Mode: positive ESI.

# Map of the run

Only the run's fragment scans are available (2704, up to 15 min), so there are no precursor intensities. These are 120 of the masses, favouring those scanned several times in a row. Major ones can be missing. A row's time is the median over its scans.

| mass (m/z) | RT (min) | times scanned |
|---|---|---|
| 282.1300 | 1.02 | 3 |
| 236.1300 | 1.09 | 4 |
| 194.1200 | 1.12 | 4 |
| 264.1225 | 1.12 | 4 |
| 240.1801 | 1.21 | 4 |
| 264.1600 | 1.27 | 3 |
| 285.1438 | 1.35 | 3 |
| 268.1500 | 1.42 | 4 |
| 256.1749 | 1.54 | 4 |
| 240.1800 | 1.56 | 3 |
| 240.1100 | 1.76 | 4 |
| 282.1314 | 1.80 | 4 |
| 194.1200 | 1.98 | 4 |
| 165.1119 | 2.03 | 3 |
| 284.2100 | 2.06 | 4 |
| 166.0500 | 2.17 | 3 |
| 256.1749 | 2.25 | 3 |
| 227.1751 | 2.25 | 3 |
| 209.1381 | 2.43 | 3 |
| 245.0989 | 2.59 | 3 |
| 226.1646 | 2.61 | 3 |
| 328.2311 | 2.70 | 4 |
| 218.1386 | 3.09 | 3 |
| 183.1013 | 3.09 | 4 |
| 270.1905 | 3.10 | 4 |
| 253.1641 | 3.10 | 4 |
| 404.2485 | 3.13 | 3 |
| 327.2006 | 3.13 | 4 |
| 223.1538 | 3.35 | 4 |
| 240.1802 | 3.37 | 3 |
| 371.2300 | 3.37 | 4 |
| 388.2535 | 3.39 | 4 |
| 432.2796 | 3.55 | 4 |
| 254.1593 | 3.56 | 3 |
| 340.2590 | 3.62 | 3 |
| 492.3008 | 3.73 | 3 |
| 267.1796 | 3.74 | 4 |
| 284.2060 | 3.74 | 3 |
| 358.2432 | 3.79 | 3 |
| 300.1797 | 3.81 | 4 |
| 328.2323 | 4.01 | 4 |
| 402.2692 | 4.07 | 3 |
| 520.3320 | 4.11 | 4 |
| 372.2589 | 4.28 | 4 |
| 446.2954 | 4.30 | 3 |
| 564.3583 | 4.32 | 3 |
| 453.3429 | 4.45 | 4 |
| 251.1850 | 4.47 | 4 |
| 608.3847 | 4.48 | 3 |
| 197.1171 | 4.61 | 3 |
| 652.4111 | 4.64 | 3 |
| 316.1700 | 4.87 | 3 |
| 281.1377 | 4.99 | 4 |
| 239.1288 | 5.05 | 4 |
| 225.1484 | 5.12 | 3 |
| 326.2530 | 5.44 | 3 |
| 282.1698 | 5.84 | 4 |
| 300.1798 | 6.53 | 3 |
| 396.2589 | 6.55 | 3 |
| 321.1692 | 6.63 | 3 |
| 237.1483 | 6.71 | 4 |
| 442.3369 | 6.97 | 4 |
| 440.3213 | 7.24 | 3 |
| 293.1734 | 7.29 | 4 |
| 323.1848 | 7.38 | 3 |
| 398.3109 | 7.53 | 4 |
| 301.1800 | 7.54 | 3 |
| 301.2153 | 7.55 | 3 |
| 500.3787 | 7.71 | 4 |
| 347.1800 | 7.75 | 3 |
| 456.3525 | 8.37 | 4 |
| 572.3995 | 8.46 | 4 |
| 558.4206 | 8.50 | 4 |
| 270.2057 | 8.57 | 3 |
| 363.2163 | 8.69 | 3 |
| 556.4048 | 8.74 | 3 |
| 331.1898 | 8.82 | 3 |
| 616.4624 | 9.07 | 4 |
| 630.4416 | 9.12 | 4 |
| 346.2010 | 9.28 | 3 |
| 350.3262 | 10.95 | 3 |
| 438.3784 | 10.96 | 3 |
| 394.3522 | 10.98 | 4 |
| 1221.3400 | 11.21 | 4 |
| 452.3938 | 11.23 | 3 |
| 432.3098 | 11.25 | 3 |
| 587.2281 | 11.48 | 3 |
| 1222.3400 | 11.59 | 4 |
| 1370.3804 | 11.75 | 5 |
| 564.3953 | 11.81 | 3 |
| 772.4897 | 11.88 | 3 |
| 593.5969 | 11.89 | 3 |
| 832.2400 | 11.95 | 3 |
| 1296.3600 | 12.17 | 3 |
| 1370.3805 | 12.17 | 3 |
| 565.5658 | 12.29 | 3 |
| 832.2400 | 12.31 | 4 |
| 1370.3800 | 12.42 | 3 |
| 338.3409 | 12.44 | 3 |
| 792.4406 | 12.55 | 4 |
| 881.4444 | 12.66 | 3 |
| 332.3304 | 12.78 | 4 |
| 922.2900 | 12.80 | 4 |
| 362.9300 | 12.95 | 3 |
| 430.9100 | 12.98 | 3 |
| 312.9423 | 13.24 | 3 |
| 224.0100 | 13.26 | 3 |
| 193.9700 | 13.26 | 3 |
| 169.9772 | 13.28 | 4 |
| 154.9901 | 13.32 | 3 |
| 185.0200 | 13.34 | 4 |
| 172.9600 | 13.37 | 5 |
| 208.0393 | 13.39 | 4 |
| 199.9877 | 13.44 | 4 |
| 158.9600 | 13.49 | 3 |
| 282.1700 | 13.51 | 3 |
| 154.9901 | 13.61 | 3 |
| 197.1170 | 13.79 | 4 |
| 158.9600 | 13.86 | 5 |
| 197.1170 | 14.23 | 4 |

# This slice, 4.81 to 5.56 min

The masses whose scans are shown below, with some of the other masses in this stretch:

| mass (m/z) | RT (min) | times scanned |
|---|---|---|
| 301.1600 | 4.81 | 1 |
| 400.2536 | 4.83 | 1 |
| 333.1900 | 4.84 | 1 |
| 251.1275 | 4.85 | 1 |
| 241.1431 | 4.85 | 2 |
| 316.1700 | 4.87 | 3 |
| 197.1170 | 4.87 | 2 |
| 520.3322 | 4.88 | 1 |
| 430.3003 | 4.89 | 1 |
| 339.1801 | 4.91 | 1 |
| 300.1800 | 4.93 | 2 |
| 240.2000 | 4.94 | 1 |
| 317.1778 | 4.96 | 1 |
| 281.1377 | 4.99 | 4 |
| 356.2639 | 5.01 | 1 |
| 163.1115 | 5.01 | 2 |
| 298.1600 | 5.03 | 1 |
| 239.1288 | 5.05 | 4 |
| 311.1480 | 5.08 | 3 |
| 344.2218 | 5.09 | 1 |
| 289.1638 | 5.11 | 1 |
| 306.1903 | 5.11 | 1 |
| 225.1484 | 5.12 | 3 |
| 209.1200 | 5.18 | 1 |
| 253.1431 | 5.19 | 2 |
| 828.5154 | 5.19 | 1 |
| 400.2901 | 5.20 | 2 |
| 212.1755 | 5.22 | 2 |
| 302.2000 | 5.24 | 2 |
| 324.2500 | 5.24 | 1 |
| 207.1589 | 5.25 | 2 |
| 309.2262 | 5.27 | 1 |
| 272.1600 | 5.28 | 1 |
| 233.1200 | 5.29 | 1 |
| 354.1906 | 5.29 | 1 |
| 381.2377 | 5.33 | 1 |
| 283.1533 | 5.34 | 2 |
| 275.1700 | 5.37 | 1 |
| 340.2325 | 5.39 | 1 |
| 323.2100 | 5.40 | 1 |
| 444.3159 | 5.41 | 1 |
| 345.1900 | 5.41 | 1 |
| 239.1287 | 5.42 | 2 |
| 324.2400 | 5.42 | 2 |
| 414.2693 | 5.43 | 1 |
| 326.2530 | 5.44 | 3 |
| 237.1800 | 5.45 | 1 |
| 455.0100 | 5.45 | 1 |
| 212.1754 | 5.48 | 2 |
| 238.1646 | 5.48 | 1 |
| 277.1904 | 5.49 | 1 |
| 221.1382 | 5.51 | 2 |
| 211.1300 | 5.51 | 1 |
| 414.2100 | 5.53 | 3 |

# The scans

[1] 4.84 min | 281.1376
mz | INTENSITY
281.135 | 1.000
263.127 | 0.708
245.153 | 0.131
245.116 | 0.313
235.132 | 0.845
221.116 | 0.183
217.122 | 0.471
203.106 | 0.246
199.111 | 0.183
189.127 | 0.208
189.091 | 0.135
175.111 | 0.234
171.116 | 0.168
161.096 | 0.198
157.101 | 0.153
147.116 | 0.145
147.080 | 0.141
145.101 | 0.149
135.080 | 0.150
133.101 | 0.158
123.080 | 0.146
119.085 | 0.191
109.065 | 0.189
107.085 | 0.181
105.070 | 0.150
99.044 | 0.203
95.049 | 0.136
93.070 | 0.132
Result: [M+H]+ of C15H20O5; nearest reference CC1C(=O)OC2C1CCC1(C)C(=O)C(=O)C(O)C(C)C21, or a close isomer. The spectrum does not separate it from Artemisitene (C=C1C(=O)OC2OC3(C)CCC4C(C)CCC1C24OO3).
Peaks:
- 93.070 C7H9+
- 95.049 C6H7O+
- 105.070 C8H9+
- 107.085 C8H11+
- 109.065 C7H9O+
- 119.085 C9H11+
- 123.080 C8H11O+
- 135.080 C9H11O+
- 147.080 C10H11O+
- 147.116 C11H15+
- 157.101 C12H13+
- 161.096 C11H13O+
- 171.116 C13H15+
- 175.111 C12H15O+
- 189.091 C12H13O2+ (C3H8O3 lost)
- 189.127 C13H17O+ (C2H4O4 lost)
- 199.111 C14H15O+
- 217.122 C14H17O2+ (CH2O2 + H2O lost)
- 235.132 C14H19O3+ (CH2O2 lost)
- 245.116 C15H17O3+ (2 H2O lost)
- 263.127 C15H19O4+ (H2O lost)
- 281.135 C15H21O5+ precursor

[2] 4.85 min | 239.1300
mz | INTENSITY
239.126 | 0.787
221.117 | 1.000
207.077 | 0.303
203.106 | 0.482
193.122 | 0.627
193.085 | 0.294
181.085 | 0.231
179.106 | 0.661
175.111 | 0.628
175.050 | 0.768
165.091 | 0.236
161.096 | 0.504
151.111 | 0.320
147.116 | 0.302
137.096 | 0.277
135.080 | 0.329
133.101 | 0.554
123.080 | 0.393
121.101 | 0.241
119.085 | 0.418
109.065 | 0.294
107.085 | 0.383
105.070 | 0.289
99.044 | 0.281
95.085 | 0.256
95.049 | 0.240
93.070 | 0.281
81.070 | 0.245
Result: Ion formula probably C13H19O4+. Confidence 0.90.
Peaks:
- 81.070 C6H9+
- 93.070 C7H9+
- 95.049 C6H7O+
- 95.085 C7H11+
- 99.044 C5H7O2+
- 105.070 C8H9+
- 107.085 C8H11+
- 109.065 C7H9O+
- 119.085 C9H11+
- 123.080 C8H11O+
- 135.080 C9H11O+
- 137.096 C9H13O+
- 147.116 C11H15+ (C2H4O4 lost)
- 151.111 C10H15O+ (C3H4O3 lost)
- 161.096 C11H13O+ (C2H6O3 lost)
- 165.091 C10H13O2+ (C3H6O2 lost)
- 175.111 C12H15O+ (CH2O2 + H2O lost)
- 179.106 C11H15O2+ (C2H4O2 lost)
- 181.085 C10H13O3+ (C3H6O lost)
- 193.085 C11H13O3+ (C2H6O lost)
- 193.122 C12H17O2+ (CH2O2 lost)
- 203.106 C13H15O2+ (2 H2O lost)
- 221.117 C13H17O3+ (H2O lost)
- 239.126 C13H19O4+ precursor

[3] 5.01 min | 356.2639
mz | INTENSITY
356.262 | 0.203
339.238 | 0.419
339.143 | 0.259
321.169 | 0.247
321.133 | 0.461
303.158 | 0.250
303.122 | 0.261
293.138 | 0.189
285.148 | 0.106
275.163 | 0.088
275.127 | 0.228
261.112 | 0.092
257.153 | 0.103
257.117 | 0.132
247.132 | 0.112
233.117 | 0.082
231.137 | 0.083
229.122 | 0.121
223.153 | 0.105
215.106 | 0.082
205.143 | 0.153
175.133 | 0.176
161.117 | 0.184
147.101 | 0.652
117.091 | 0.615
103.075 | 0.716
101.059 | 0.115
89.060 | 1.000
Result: Likely formula C16H34O7 ([M+NH4]+, ion C16H38NO7+). Confidence 0.97. Class: Organooxygen compounds.
Peaks:
- 89.060 C4H9O2+
- 101.059 C5H9O2+
- 103.075 C5H11O2+
- 117.091 C6H13O2+
- 147.101 C7H15O3+
- 161.117 C8H17O3+
- 175.133 C9H19O3+
- 223.153 C10H23O5+
- 339.238 C16H35O7+ (NH3 lost)
- 356.262 C16H38NO7+ precursor

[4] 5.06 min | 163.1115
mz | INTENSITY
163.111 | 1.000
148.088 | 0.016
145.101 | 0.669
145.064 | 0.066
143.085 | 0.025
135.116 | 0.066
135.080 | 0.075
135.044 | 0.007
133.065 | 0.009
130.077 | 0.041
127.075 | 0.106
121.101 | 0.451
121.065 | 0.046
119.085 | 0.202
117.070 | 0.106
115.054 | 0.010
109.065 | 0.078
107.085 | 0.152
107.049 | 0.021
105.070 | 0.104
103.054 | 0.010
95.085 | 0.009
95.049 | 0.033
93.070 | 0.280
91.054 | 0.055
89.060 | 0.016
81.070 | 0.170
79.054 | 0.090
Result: Ion formula C11H15O+; adduct and structure open. Confidence 1.00.
Peaks:
- 79.054 C6H7+ (C5H8O lost)
- 81.070 C6H9+ (C5H6O lost)
- 91.054 C7H7+ (C4H8O lost)
- 93.070 C7H9+ (C4H6O lost)
- 95.049 C6H7O+ (C5H8 lost)
- 105.070 C8H9+ (C3H6O lost)
- 107.085 C8H11+ (C3H4O lost)
- 109.065 C7H9O+ (C4H6 lost)
- 117.070 C9H9+ (C2H6O lost)
- 119.085 C9H11+ (C2H4O lost)
- 121.065 C8H9O+ (C3H6 lost)
- 135.080 C9H11O+ (C2H4 lost)
- 135.116 C10H15+ (CO lost)
- 163.111 C11H15O+ precursor

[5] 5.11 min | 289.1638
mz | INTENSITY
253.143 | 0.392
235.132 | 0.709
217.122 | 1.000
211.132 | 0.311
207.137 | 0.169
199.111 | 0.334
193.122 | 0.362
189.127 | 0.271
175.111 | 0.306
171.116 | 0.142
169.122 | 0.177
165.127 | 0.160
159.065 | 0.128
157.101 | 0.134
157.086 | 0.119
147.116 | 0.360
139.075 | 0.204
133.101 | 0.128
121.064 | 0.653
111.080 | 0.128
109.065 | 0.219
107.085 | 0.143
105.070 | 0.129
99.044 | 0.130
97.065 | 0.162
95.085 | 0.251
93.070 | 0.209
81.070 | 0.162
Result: Likely formula C14H24O6 ([M+H]+, ion C14H25O6+). Confidence 0.99.
Candidates for C14H24O6 [M+H]+, with the chance of each:
- 3,10-dihydroxy-4,9-dimethyldodec-6-enedioic acid, CC(CC=CCC(C)C(O)CC(=O)O)C(O)CC(=O)O (30%)
- none of these (70%)
Peaks:
- 81.070 C6H9+
- 93.070 C7H9+
- 95.085 C7H11+
- 97.065 C6H9O+
- 99.044 C5H7O2+
- 105.070 C8H9+
- 107.085 C8H11+
- 109.065 C7H9O+
- 111.080 C7H11O+
- 121.064 C8H9O+
- 139.075 C8H11O2+
- 147.116 C11H15+
- 157.086 C8H13O3+
- 157.101 C12H13+
- 159.065 C7H11O4+
- 165.127 C11H17O+
- 169.122 C10H17O2+
- 171.116 C13H15+
- 175.111 C12H15O+
- 189.127 C13H17O+
- 193.122 C12H17O2+
- 199.111 C14H15O+
- 207.137 C13H19O2+
- 211.132 C12H19O3+ (C2H6O3 lost)
- 217.122 C14H17O2+
- 235.132 C14H19O3+ (3 H2O lost)
- 253.143 C14H21O4+ (2 H2O lost)

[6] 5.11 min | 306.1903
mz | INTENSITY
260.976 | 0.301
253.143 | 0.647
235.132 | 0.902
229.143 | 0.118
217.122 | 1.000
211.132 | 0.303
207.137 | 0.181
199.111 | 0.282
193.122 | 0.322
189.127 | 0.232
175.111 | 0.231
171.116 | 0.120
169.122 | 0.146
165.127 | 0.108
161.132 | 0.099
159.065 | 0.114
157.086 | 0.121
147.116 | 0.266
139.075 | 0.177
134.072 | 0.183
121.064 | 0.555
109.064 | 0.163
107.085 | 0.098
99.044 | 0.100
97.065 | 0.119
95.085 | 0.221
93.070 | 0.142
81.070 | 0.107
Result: Appears at about the same time as scan 5, and the two masses fit one molecule, C14H24O6, as [M+H]+ there and [M+NH4]+ here. The ion is then C14H28NO6+.
Candidates for C14H24O6 [M+NH4]+, with the chance of each:
- 3,10-dihydroxy-4,9-dimethyldodec-6-enedioic acid, CC(CC=CCC(C)C(O)CC(=O)O)C(O)CC(=O)O (29%)
- none of these (71%)
Peaks:
- 81.070 C6H9+
- 93.070 C7H9+
- 95.085 C7H11+
- 97.065 C6H9O+
- 99.044 C5H7O2+
- 107.085 C8H11+
- 109.064 C7H9O+
- 121.064 C8H9O+
- 134.072 C9H10O+•
- 139.075 C8H11O2+
- 147.116 C11H15+
- 157.086 C8H13O3+
- 159.065 C7H11O4+
- 161.132 C12H17+
- 165.127 C11H17O+
- 169.122 C10H17O2+
- 171.116 C13H15+
- 175.111 C12H15O+
- 189.127 C13H17O+
- 193.122 C12H17O2+
- 207.137 C13H19O2+
- 211.132 C12H19O3+
- 217.122 C14H17O2+
- 229.143 C12H21O4+ (C2H7NO2 lost)
- 235.132 C14H19O3+
- 253.143 C14H21O4+ (2 H2O + NH3 lost)

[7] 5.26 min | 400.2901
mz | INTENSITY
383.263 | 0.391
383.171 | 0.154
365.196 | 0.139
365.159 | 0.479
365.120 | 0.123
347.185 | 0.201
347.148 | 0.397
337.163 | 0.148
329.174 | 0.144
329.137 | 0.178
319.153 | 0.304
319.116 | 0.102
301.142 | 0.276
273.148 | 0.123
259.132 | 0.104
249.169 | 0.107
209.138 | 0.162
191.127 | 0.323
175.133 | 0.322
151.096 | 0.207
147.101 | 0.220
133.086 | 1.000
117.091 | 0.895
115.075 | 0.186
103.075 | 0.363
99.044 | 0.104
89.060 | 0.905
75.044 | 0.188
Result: Likely formula C18H38O8 ([M+NH4]+, ion C18H42NO8+). Confidence 0.96. Class: Organooxygen compounds.
Candidates for C18H38O8 [M+NH4]+, with the chance of each:
- CC(CO)OCC(C)OCC(C)OCC(C)OCCOCCOCCO (in silico) (6%)
- OCCCOCCCOCCCOCCCOCCOCCOCCO (in silico) (4%)
- none of these (90%)
Peaks:
- 75.044 C3H7O2+
- 89.060 C4H9O2+
- 99.044 C5H7O2+
- 103.075 C5H11O2+
- 115.075 C6H11O2+
- 117.091 C6H13O2+
- 147.101 C7H15O3+
- 151.096 C6H15O4+
- 175.133 C9H19O3+
- 191.127 C9H19O4+
- 209.138 C9H21O5+
- 383.263 C18H39O8+ (NH3 lost)

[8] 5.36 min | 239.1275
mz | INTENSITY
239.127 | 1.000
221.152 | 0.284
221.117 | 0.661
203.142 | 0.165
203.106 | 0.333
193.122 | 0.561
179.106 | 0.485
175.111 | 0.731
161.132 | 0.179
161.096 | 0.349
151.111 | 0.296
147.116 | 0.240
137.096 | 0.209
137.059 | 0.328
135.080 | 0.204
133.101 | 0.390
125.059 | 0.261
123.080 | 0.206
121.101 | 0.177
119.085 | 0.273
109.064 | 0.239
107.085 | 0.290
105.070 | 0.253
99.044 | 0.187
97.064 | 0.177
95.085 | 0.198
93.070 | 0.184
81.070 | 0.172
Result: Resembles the [M+H]+ spectrum of a known compound (CC(C(=O)O)=C1CCC2(C)CCC(=O)C(C)C2C1=O, m/z 265.1434); the precursor differs by -C2H2. Ion C13H19O4+, neutral C13H18O4. The link is tentative.
Peaks:
- 81.070 C6H9+
- 93.070 C7H9+
- 95.085 C7H11+
- 97.064 C6H9O+
- 105.070 C8H9+
- 107.085 C8H11+
- 109.064 C7H9O+
- 119.085 C9H11+
- 123.080 C8H11O+
- 125.059 C7H9O2+
- 135.080 C9H11O+
- 137.096 C9H13O+
- 147.116 C11H15+ (C2H4O4 lost)
- 151.111 C10H15O+ (C3H4O3 lost)
- 161.096 C11H13O+ (C2H6O3 lost)
- 175.111 C12H15O+ (CH2O2 + H2O lost)
- 179.106 C11H15O2+ (C2H4O2 lost)
- 193.122 C12H17O2+ (CH2O2 lost)
- 203.106 C13H15O2+ (2 H2O lost)
- 221.117 C13H17O3+ (H2O lost)
- 239.127 C13H19O4+ precursor

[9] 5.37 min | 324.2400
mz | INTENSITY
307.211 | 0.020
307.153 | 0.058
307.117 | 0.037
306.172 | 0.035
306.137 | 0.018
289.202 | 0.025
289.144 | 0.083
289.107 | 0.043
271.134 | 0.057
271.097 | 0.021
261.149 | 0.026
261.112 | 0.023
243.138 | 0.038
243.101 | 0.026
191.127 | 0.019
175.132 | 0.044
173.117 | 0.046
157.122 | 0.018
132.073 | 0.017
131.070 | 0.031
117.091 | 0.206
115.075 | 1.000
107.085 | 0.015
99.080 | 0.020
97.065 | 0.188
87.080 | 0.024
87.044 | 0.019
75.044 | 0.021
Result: Low-mass fragments fit 117.091 C6H13O2+, 115.075 C6H11O2+, 97.065 C6H9O+.

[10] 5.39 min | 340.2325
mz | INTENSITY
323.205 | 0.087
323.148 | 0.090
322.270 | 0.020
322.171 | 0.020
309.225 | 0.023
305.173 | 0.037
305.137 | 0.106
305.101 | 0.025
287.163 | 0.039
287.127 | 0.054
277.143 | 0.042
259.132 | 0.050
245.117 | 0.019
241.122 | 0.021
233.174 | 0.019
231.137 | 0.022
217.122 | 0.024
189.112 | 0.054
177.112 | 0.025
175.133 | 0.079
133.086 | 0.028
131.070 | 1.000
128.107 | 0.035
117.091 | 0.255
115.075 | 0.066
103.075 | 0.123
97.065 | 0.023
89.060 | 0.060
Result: Likely formula C15H30O7 ([M+NH4]+, ion C15H34NO7+). Confidence 0.88.
Peaks:
- 89.060 C4H9O2+
- 103.075 C5H11O2+
- 115.075 C6H11O2+
- 117.091 C6H13O2+
- 131.070 C6H11O3+
- 175.133 C9H19O3+
- 323.205 C15H31O7+ (NH3 lost)

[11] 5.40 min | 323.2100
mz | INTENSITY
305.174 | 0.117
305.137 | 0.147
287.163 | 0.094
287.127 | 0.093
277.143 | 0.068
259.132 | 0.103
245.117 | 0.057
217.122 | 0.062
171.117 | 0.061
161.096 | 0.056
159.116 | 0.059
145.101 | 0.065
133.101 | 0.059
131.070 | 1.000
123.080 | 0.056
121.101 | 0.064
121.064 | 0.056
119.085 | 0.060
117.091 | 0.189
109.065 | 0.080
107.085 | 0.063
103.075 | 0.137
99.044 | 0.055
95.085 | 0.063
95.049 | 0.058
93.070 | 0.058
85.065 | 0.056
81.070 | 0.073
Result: Low-mass fragments fit 171.117 C13H15+, 131.070 C6H11O3+, 123.080 C8H11O+, 121.064 C8H9O+, 119.085 C9H11+, 117.091 C6H13O2+, 109.065 C7H9O+, 107.085 C8H11+, 103.075 C5H11O2+, 99.044 C5H7O2+, 95.085 C7H11+, 95.049 C6H7O+, 93.070 C7H9+, 85.065 C5H9O+, 81.070 C6H9+.

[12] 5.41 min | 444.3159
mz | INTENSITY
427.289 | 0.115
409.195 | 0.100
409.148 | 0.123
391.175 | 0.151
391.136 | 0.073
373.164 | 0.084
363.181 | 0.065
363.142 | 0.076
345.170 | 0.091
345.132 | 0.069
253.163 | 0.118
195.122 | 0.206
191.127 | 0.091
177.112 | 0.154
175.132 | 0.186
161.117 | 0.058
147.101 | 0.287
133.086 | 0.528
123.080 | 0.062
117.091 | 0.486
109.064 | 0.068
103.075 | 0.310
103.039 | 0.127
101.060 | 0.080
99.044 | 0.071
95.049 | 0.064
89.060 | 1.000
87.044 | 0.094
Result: Likely formula C20H42O9 ([M+NH4]+, ion C20H46NO9+). Confidence 0.98. Class: Organooxygen compounds.
Peaks:
- 87.044 C4H7O2+
- 89.060 C4H9O2+
- 95.049 C6H7O+
- 99.044 C5H7O2+
- 101.060 C5H9O2+
- 103.039 C4H7O3+
- 103.075 C5H11O2+
- 109.064 C7H9O+
- 117.091 C6H13O2+
- 123.080 C8H11O+
- 147.101 C7H15O3+
- 161.117 C8H17O3+
- 175.132 C9H19O3+
- 177.112 C8H17O4+
- 191.127 C9H19O4+
- 195.122 C8H19O5+
- 253.163 C11H25O6+
- 427.289 C20H43O9+ (NH3 lost)

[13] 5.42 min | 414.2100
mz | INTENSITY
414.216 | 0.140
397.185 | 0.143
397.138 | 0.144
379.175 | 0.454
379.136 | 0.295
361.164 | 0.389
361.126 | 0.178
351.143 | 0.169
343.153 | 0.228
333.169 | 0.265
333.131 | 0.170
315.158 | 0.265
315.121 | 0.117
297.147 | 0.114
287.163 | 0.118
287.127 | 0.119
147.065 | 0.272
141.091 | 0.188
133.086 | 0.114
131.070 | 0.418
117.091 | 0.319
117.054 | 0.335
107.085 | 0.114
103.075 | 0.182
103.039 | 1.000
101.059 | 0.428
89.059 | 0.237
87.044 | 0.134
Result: Reads as metal adduct ion. Confidence 0.51.

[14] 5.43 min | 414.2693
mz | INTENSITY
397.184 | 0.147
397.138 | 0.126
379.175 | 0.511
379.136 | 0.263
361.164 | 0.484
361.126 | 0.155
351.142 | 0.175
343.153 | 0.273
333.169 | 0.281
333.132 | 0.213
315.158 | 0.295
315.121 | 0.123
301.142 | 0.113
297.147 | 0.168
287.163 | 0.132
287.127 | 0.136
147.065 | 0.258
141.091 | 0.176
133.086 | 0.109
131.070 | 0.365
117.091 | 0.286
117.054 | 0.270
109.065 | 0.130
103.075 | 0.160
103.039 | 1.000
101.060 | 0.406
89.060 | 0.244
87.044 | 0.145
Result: Likely formula C18H36O9 ([M+NH4]+, ion C18H40NO9+).

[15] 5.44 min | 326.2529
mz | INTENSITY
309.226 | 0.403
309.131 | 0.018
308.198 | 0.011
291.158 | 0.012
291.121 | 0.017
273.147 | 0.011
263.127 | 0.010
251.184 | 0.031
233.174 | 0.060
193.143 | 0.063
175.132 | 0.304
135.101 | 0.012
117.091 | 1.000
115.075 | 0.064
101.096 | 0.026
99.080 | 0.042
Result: [M+NH4]+ of C15H32O6; a weak lead is PPG (5), CC(O)COC(C)COC(C)COC(C)COC(C)CO or something close to it. Confidence 0.57. Class: Organooxygen compounds.
Candidates for C15H32O6 [M+NH4]+, with the chance of each:
- PPG (5), CC(O)COC(C)COC(C)COC(C)COC(C)CO (33%)
- OCCCOCCCOCCCOCCCOCCCO (22%)
- CC(O)COCC(C)OCC(C)OCC(C)OCC(C)O (in silico) (6%)
- CC(O)COC(C)COCC(C)OCC(C)OCC(C)O (4%)
- CC(O)COCC(C)OC(C)COCC(C)OC(C)CO (3%)
- none of these (32%)
Peaks:
- 99.080 C6H11O+
- 115.075 C6H11O2+
- 117.091 C6H13O2+
- 175.132 C9H19O3+
- 193.143 C9H21O4+
- 233.174 C12H25O4+
- 309.226 C15H33O6+ (NH3 lost)

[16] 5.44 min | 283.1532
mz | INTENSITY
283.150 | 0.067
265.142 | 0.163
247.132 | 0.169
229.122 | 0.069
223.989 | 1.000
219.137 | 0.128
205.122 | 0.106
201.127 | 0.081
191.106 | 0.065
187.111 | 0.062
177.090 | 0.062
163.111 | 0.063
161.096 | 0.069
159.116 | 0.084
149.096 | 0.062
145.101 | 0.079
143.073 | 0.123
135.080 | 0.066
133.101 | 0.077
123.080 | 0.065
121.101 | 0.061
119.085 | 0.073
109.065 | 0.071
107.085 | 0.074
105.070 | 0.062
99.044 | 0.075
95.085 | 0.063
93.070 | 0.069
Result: Likely formula C15H22O5 ([M+H]+, ion C15H23O5+). Some main peaks are unassigned, so the spectrum may be mixed.

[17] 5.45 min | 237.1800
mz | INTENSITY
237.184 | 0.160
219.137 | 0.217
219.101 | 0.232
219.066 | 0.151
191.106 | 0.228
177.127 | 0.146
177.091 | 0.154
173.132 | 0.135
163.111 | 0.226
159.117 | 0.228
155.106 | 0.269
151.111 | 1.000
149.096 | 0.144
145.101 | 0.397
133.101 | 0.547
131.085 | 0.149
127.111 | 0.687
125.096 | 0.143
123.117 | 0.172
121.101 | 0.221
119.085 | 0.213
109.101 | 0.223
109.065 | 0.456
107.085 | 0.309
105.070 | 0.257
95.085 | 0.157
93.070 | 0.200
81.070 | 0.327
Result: Candidate ion formulas, none certain: C10H25N2O4+, score 0.46.

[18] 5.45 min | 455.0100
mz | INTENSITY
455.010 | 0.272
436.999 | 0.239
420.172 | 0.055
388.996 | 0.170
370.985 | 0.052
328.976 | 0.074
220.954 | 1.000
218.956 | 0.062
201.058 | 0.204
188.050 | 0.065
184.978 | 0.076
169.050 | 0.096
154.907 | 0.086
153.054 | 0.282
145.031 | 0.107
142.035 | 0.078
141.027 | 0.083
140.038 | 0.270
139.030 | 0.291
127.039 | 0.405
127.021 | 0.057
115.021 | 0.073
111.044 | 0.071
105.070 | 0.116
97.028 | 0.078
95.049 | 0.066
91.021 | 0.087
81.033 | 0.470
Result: Neutral losses: H2O to 436.999. Low-mass fragments fit 169.050 C8H9O4+, 153.054 C8H9O3+, 127.039 C6H7O3+, 111.044 C6H7O2+, 105.070 C8H9+, 97.028 C5H5O2+, 95.049 C6H7O+, 81.033 C5H5O+.

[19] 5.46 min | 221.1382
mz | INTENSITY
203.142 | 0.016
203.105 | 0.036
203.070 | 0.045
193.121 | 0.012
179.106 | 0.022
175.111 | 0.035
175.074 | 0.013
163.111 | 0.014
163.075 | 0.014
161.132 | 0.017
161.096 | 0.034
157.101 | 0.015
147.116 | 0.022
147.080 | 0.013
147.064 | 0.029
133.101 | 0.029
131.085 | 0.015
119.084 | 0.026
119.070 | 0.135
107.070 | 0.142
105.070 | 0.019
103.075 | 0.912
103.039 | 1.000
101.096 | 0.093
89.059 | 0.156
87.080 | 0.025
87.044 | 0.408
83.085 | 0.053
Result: Likely formula C10H20O5 ([M+H]+, ion C10H21O5+). Confidence 0.98.
Candidates for C10H20O5 [M+H]+, with the chance of each:
- 2-[2-(2-butoxyethoxy)ethoxy]acetic acid, CCCCOCCOCCOCC(=O)O (34%)
- none of these (66%)
Peaks:
- 83.085 C6H11+
- 87.044 C4H7O2+
- 89.059 C4H9O2+
- 101.096 C6H13O+
- 103.039 C4H7O3+
- 103.075 C5H11O2+
- 107.070 C4H11O3+
- 119.070 C5H11O3+

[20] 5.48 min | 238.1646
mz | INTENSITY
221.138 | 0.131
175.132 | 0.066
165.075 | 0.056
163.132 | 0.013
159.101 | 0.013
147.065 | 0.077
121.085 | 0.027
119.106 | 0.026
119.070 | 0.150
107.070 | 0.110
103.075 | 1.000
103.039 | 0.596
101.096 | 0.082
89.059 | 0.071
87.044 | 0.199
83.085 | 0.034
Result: Comes out with scan 19, and the two masses fit one molecule, C10H20O5, as [M+H]+ there and [M+NH4]+ here. So this ion is probably C10H24NO5+.
Peaks:
- 87.044 C4H7O2+
- 89.059 C4H9O2+
- 101.096 C6H13O+
- 103.039 C4H7O3+
- 103.075 C5H11O2+
- 107.070 C4H11O3+
- 119.070 C5H11O3+
- 165.075 C6H13O5+ (C4H11N lost)
- 175.132 C9H19O3+ (CH5NO2 lost)
- 221.138 C10H21O5+ (NH3 lost)

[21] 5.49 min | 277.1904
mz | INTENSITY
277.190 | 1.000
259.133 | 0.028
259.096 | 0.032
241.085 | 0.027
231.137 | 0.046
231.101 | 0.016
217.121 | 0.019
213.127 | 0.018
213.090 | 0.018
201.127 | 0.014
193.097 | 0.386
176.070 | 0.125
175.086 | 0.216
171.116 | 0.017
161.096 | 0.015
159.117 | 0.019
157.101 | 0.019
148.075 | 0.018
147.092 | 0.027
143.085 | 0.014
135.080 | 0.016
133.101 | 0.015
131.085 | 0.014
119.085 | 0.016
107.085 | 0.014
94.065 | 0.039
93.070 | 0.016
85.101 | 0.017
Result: Likely formula C16H24N2O2 ([M+H]+, ion C16H25N2O2+). Confidence 0.76.
Peaks:
- 85.101 C6H13+
- 93.070 C7H9+
- 94.065 C6H8N+
- 119.085 C9H11+
- 135.080 C9H11O+
- 147.092 C9H11N2+
- 148.075 C9H10NO+
- 157.101 C12H13+
- 171.116 C13H15+
- 175.086 C10H11N2O+
- 176.070 C10H10NO2+
- 193.097 C10H13N2O2+ (C6H12 lost)
- 213.127 C15H17O+
- 217.121 C14H17O2+ (C2H8N2 lost)
- 231.137 C15H19O2+ (CH6N2 lost)
- 277.190 C16H25N2O2+ precursor

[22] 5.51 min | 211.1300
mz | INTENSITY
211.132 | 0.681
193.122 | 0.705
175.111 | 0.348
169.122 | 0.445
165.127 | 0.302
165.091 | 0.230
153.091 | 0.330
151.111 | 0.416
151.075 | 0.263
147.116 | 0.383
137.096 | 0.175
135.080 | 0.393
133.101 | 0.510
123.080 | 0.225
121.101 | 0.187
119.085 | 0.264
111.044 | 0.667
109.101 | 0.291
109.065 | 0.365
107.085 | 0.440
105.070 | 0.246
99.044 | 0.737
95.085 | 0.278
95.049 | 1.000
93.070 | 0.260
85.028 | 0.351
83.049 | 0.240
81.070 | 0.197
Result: Ion formula C12H19O3+; adduct and structure open. Confidence 0.92.
Peaks:
- 81.070 C6H9+
- 83.049 C5H7O+
- 85.028 C4H5O2+
- 93.070 C7H9+
- 95.049 C6H7O+
- 95.085 C7H11+
- 99.044 C5H7O2+
- 105.070 C8H9+
- 107.085 C8H11+
- 109.065 C7H9O+
- 109.101 C8H13+
- 111.044 C6H7O2+
- 119.085 C9H11+ (C3H8O3 lost)
- 123.080 C8H11O+ (C4H8O2 lost)
- 135.080 C9H11O+ (C3H8O2 lost)
- 137.096 C9H13O+ (C3H6O2 lost)
- 147.116 C11H15+ (CH2O2 + H2O lost)
- 151.075 C9H11O2+ (C3H8O lost)
- 151.111 C10H15O+ (C2H4O2 lost)
- 153.091 C9H13O2+ (C3H6O lost)
- 165.091 C10H13O2+ (C2H6O lost)
- 165.127 C11H17O+ (CH2O2 lost)
- 169.122 C10H17O2+ (C2H2O lost)
- 175.111 C12H15O+ (2 H2O lost)
- 193.122 C12H17O2+ (H2O lost)
- 211.132 C12H19O3+ precursor

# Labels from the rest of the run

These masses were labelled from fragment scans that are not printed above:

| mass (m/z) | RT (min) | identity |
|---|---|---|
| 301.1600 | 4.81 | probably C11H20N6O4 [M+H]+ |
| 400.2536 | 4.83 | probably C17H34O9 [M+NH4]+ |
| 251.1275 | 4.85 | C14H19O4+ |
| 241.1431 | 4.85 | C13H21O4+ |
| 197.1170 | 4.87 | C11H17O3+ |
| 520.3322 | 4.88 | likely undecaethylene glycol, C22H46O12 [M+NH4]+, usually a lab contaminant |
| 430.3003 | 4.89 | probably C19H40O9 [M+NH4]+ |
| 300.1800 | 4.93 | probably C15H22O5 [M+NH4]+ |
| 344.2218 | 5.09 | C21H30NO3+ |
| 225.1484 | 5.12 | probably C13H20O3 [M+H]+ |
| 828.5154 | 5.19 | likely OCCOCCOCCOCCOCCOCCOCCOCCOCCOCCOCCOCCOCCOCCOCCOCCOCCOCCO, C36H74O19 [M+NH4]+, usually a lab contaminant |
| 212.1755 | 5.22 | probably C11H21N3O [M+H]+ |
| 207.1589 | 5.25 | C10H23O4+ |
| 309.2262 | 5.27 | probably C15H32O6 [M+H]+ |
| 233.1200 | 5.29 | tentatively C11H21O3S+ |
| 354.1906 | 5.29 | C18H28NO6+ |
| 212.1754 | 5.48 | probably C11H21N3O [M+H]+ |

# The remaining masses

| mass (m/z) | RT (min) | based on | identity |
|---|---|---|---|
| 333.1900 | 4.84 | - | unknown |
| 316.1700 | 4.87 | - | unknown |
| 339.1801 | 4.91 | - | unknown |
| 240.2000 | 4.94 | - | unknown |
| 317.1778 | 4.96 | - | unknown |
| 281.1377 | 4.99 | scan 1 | tentatively CC1C(=O)OC2C1CCC1(C)C(=O)C(=O)C(O)C(C)C21 or an isomer, C15H20O5 [M+H]+ |
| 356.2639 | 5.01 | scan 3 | probably C16H34O7 [M+NH4]+, in a PEG-type series, so probably a contaminant |
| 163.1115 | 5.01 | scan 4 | C11H15O+ |
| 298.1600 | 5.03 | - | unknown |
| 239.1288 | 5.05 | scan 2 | tentatively C13H19O4+ |
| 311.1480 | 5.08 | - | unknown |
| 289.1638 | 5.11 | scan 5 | probably C14H24O6 [M+H]+ |
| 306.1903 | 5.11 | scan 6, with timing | probably [M+NH4]+ of the molecule that gives 289.1638 (C14H24O6) |
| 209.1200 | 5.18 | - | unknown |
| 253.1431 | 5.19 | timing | probably [M+H-2H2O]+ of the molecule that gives 289.1638 (C14H24O6) |
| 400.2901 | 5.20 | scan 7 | probably C18H38O8 [M+NH4]+, in a PEG-type series, so probably a contaminant |
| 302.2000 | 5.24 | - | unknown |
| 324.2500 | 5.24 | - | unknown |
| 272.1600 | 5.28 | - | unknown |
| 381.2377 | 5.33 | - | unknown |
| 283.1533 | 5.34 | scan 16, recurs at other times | probably C15H22O5 [M+H]+ (the spectrum may be mixed) (perhaps background, or a peak's tail) |
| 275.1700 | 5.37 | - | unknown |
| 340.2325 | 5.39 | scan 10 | probably C15H30O7 [M+NH4]+, in a PEG-type series, so probably a contaminant |
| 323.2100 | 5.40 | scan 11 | unknown |
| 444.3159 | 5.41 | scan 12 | probably C20H42O9 [M+NH4]+, in a PEG-type series, so probably a contaminant |
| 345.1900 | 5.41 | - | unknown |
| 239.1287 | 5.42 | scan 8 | probably C13H18O4 [M+H]+ |
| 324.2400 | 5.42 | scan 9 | unknown |
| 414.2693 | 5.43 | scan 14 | probably C18H36O9 [M+NH4]+ |
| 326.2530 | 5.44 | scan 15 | tentatively PPG (5) or an isomer, C15H32O6 [M+NH4]+, usually a lab contaminant |
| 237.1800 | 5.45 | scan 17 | unknown |
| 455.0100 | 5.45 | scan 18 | unknown |
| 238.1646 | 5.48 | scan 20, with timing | probably [M+NH4]+ of the molecule that gives 221.1382 (C10H20O5) |
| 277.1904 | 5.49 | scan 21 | probably C16H24N2O2 [M+H]+ |
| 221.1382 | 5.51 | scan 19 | probably C10H20O5 [M+H]+ |
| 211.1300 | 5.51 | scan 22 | C12H19O3+ |
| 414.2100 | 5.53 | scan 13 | probably a metal adduct ion |

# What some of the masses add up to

- At 5.11 min, 3 masses probably come from one molecule, C14H24O6: 289.1638 [M+H]+, 306.1903 [M+NH4]+ and 253.1431 [M+H-2H2O]+.
- At 5.51 min, 2 masses probably come from one molecule, C10H20O5: 221.1382 [M+H]+ and 238.1646 [M+NH4]+.